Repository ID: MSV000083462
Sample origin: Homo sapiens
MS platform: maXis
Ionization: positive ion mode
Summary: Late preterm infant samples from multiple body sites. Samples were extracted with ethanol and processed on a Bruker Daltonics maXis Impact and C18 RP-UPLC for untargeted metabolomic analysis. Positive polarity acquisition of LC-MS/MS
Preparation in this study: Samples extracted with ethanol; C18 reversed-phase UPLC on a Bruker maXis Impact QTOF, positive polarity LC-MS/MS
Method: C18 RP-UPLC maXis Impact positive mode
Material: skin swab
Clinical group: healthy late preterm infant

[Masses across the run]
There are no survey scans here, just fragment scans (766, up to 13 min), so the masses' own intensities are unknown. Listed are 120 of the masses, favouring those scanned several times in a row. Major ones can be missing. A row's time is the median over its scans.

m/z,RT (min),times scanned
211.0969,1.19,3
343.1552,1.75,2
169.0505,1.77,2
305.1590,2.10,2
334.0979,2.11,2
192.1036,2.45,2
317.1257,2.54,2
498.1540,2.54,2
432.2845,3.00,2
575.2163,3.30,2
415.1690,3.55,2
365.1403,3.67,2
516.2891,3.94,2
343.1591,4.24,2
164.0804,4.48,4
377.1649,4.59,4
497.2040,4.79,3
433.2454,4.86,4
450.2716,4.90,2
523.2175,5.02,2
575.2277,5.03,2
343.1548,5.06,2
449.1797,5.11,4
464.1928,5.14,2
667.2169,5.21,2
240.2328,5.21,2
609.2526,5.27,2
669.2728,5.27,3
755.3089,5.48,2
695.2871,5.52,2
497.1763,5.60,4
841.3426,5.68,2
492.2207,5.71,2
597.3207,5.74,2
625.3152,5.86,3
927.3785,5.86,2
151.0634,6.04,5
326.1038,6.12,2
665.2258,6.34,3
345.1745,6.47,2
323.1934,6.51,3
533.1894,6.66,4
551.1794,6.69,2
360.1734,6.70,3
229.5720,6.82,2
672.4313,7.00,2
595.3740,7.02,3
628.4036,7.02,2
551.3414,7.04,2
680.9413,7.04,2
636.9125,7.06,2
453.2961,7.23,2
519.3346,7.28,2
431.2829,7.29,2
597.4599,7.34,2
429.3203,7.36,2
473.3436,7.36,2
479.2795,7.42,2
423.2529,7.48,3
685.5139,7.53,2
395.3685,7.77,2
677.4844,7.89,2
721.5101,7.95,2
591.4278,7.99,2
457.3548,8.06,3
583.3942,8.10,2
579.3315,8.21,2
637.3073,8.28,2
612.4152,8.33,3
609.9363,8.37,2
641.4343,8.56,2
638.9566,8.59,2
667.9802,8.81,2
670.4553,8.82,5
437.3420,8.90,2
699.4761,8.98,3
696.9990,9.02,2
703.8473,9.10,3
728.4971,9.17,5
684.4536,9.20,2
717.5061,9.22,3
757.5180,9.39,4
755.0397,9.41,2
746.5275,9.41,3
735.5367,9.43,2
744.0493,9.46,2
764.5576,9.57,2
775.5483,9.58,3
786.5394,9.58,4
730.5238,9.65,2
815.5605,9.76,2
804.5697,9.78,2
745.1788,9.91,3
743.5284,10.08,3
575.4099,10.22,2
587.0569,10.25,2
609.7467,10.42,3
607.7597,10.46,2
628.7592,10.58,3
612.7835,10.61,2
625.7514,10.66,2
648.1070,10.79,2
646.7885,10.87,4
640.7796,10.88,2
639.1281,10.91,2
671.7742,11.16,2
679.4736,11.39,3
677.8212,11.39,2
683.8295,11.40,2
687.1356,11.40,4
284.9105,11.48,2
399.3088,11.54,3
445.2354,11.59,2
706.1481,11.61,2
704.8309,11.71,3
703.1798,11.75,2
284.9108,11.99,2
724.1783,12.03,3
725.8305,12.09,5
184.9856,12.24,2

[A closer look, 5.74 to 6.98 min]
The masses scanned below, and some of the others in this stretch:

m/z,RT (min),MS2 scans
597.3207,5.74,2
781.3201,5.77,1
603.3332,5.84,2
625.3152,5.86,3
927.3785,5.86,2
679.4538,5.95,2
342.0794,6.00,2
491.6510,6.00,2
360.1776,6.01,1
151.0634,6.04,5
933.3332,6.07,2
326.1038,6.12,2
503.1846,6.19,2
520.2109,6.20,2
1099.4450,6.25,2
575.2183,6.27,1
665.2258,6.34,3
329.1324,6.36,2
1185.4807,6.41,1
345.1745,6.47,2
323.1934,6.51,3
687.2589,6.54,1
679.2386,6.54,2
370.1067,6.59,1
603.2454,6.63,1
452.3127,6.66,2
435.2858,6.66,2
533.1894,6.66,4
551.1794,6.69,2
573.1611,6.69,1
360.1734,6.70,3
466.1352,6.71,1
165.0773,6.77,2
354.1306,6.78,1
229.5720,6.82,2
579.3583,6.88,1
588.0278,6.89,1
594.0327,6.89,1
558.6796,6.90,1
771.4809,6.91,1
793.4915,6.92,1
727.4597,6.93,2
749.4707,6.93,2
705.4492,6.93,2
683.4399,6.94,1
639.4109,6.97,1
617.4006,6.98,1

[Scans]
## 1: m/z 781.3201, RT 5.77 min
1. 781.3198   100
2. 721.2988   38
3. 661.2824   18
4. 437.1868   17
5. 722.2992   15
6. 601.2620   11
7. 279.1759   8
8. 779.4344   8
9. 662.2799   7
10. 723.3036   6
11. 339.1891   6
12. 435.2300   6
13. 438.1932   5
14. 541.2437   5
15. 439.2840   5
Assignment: C36H54NaO17+; most likely C36H54O17 as [M+Na]+. No structure assigned. This scan alone may not settle the call. (p = 0.75).
Peak assignments:
- 279.1759 C20H23O+
- 437.1868 C15H33O14+
- 601.2620 C30H42NaO11+
- 721.2988 C34H50NaO15+ (C2H4O2 lost)
- 781.3198 precursor

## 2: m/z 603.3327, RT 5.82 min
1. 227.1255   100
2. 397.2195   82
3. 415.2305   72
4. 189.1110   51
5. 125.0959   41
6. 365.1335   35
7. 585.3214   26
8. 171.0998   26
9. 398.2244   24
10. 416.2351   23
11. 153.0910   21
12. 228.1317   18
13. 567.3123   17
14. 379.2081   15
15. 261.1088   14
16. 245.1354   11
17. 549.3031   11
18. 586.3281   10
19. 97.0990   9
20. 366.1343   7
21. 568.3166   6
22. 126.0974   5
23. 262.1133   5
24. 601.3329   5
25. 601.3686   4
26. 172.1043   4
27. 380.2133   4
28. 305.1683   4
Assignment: Tentative composition C30H51O12+. Another ion of the same compound would help confirm this. (p = 0.90).
Peak assignments:
- 125.0959 C8H13O+
- 153.0910 C9H13O2+
- 189.1110 C9H17O4+
- 245.1354 C19H17+
- 379.2081 C21H31O6+
- 397.2195 C21H33O7+
- 415.2305 C21H35O8+
- 549.3031 C30H45O9+ (3 H2O lost)
- 567.3123 C30H47O10+ (2 H2O lost)
- 585.3214 C30H49O11+ (H2O lost)

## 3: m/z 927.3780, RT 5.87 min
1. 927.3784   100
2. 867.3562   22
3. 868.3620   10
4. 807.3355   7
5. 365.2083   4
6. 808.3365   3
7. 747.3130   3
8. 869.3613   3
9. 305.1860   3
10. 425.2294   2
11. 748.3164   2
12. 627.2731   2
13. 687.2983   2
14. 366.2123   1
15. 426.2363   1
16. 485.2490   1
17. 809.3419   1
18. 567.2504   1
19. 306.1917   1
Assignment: Losses from the precursor: C2H4O2 to 867.3562, C6H12O6 to 747.3130. No confident formula. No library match.

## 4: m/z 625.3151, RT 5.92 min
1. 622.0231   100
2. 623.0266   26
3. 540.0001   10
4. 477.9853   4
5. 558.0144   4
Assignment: Tentative composition C30H50NaO12+. This scan alone may not settle the call. Much of the strong signal is not assigned to this ion.

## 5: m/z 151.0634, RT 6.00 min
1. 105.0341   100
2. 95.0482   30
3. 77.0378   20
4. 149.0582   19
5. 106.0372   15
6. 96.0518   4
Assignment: C6H7N4O+; most likely C6H6N4O as [M+H]+. No structure assigned. This scan alone may not settle the call. (p = 0.80)

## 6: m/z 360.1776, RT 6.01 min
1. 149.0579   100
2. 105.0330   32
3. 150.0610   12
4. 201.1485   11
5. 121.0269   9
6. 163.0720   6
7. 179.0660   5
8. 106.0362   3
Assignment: Ion formula C20H26NO5+; adduct and structure open. This scan alone may not settle the call. Much of the strong signal is not assigned to this ion.

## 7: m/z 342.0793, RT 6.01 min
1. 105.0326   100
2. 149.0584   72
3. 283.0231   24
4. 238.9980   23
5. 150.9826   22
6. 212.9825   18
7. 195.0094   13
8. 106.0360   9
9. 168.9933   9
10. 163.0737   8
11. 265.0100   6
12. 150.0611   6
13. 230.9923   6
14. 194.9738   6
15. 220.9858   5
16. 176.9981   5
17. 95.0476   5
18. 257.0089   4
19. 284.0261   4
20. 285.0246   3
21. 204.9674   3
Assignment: No confident formula. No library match.

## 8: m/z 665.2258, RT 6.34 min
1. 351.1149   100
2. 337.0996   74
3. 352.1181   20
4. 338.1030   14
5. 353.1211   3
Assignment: Formula candidates: C28H41O18+, score 0.15; C35H37O13+, score 0.11. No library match.

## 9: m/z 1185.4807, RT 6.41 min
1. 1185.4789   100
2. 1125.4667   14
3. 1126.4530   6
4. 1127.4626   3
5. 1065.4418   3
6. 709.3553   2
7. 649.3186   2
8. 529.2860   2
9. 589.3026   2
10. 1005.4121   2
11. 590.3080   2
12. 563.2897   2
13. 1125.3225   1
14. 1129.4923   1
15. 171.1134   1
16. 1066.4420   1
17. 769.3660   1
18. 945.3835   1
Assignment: Losses from the precursor: C2H4O2 to 1125.4667, C6H12O6 to 1005.4121. No confident formula. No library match.

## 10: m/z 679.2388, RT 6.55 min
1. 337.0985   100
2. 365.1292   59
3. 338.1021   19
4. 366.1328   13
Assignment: Formula candidates: C36H39O13+, score 0.19. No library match.

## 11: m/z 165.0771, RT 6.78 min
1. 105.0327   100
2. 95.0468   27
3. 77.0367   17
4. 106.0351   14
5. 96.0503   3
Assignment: Formula candidates: C7H9N4O+, score 0.42. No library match.

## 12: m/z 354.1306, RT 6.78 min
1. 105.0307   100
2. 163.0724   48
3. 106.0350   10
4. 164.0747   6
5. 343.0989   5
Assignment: Tentative composition C18H21NNaO5+. Another ion of the same compound would help confirm this. (p = 0.73).
Peak assignments:
- 105.0307 C5H6NaO+
- 163.0724 C8H12NaO2+

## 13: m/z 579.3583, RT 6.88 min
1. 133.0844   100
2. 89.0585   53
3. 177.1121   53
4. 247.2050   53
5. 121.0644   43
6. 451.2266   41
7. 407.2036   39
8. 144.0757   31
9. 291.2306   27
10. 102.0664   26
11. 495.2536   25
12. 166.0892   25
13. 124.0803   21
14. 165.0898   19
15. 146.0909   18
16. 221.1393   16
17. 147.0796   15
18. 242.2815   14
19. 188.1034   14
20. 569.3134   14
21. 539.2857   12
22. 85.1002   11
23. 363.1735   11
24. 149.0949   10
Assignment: Fragments with one fitting formula: 146.0909 C5H12N3O2+, 89.0585 C4H9O2+, 85.1002 C6H13+. Often a marker: 89.0585 (polyethylene glycol unit); isomers are possible. No confident formula. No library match.

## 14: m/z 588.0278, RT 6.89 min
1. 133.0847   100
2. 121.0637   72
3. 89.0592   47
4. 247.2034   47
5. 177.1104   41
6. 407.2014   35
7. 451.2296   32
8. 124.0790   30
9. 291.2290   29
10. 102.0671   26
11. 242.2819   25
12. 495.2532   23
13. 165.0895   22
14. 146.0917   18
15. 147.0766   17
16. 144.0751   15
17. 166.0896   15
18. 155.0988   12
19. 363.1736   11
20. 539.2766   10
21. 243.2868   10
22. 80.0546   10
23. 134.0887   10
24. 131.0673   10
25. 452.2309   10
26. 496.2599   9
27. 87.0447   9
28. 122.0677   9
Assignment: Fragments with one fitting formula: 144.0751 C5H10N3O2+, 89.0592 C4H9O2+, 87.0447 C4H7O2+. Often a marker: 89.0592 (polyethylene glycol unit); isomers are possible. No confident formula. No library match.

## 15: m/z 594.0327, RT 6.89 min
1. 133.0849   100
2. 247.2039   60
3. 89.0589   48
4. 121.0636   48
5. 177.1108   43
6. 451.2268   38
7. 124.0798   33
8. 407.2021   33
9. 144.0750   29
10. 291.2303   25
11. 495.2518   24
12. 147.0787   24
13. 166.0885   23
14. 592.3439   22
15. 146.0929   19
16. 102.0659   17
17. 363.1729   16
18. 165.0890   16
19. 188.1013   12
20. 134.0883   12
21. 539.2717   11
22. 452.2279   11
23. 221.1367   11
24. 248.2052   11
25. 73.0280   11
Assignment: Fragments with one fitting formula: 89.0589 C4H9O2+, 73.0280 C3H5O2+. Often a marker: 89.0589 (polyethylene glycol unit); isomers are possible. No confident formula. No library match.

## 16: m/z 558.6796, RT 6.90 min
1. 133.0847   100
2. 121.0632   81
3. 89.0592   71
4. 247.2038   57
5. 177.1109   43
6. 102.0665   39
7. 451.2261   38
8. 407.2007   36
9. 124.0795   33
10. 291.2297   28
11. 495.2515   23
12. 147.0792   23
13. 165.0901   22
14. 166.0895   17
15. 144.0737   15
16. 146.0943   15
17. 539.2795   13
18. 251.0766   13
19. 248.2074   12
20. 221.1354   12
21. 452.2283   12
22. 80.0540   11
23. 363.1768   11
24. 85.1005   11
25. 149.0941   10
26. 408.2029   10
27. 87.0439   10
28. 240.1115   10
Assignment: Fragments with one fitting formula: 89.0592 C4H9O2+, 87.0439 C4H7O2+, 85.1005 C6H13+. Often a marker: 89.0592 (polyethylene glycol unit); isomers are possible. No confident formula. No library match.

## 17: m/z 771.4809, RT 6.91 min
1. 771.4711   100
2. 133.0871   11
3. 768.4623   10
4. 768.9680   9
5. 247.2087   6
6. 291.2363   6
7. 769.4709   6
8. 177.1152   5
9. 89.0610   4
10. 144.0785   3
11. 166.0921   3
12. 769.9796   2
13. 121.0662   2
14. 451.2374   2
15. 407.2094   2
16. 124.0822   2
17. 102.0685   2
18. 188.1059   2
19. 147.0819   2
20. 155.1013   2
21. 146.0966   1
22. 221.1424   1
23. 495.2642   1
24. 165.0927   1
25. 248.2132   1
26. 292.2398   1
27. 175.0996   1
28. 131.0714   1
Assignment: Fragments with one fitting formula: 89.0610 C4H9O2+. Often a marker: 89.0610 (polyethylene glycol unit); isomers are possible. No confident formula. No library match.

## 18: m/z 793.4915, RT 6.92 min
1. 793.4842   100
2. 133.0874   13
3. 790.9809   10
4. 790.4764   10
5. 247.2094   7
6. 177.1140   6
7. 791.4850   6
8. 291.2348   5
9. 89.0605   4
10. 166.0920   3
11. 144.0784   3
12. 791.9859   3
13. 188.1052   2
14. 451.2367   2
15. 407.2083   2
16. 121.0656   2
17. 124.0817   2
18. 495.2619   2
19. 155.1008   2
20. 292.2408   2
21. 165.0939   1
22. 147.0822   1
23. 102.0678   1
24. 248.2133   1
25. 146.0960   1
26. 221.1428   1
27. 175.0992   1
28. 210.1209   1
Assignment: Fragments with one fitting formula: 89.0605 C4H9O2+. Often a marker: 89.0605 (polyethylene glycol unit); isomers are possible. No confident formula. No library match.

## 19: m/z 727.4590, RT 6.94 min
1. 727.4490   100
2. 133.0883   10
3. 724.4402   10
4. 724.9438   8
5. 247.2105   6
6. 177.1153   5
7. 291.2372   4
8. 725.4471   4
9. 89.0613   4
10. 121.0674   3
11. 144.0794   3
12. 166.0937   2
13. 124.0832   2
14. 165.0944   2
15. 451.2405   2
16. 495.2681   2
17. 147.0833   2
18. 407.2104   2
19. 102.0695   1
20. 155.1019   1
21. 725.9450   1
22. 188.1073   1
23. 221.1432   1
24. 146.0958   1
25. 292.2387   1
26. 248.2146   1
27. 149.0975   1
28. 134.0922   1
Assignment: Tentative composition C37H68NaO12+. Another ion of the same compound would help confirm this.

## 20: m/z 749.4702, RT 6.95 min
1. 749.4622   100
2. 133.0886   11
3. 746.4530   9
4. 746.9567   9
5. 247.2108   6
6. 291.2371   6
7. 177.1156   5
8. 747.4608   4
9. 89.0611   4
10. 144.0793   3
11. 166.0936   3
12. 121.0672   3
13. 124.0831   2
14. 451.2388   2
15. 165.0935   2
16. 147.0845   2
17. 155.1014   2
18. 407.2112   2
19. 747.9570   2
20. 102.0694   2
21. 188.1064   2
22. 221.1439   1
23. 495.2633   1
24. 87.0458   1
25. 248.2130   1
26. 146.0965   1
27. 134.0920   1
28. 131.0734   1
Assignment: Fragments with one fitting formula: 89.0611 C4H9O2+, 87.0458 C4H7O2+. Often a marker: 89.0611 (polyethylene glycol unit); isomers are possible. No confident formula. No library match.

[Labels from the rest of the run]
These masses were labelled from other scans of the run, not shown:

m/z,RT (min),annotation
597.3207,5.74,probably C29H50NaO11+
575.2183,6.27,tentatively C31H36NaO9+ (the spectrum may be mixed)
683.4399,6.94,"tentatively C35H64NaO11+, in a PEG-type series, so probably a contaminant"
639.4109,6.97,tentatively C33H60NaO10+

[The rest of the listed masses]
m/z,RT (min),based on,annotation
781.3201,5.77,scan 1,probably C36H54O17 [M+Na]+
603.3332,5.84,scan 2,tentatively C30H51O12+
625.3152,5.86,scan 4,tentatively C30H50NaO12+ (the spectrum may be mixed)
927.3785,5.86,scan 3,not assigned
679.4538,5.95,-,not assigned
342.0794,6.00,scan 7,not assigned
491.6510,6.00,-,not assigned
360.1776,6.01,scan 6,probably C20H26NO5+ (the spectrum may be mixed)
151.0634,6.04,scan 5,probably C6H6N4O [M+H]+
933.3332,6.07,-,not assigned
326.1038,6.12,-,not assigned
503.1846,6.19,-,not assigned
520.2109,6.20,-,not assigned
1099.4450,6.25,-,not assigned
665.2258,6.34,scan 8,not assigned
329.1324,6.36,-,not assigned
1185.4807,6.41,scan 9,not assigned
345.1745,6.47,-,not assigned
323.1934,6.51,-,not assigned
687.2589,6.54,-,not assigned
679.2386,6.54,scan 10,not assigned
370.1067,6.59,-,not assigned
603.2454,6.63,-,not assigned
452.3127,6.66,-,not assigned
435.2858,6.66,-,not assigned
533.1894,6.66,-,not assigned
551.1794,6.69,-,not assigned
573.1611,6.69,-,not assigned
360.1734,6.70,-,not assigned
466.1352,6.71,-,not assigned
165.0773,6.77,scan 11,not assigned
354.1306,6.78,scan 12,tentatively C18H21NNaO5+
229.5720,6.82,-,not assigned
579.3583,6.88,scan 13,not assigned
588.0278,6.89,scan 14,not assigned
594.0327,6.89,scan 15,not assigned
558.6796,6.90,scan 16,not assigned
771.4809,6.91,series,"likely an ethoxylated polymer, in a series 44.026 Da apart in neutral mass"
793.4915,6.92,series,"likely an ethoxylated polymer, in a series 44.026 Da apart in neutral mass"
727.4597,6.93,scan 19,"tentatively C37H68NaO12+, in a PEG-type series, so probably a contaminant"
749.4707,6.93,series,"likely an ethoxylated polymer, in a series 44.026 Da apart in neutral mass"
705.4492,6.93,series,"likely an ethoxylated polymer, in a series 44.026 Da apart in neutral mass"
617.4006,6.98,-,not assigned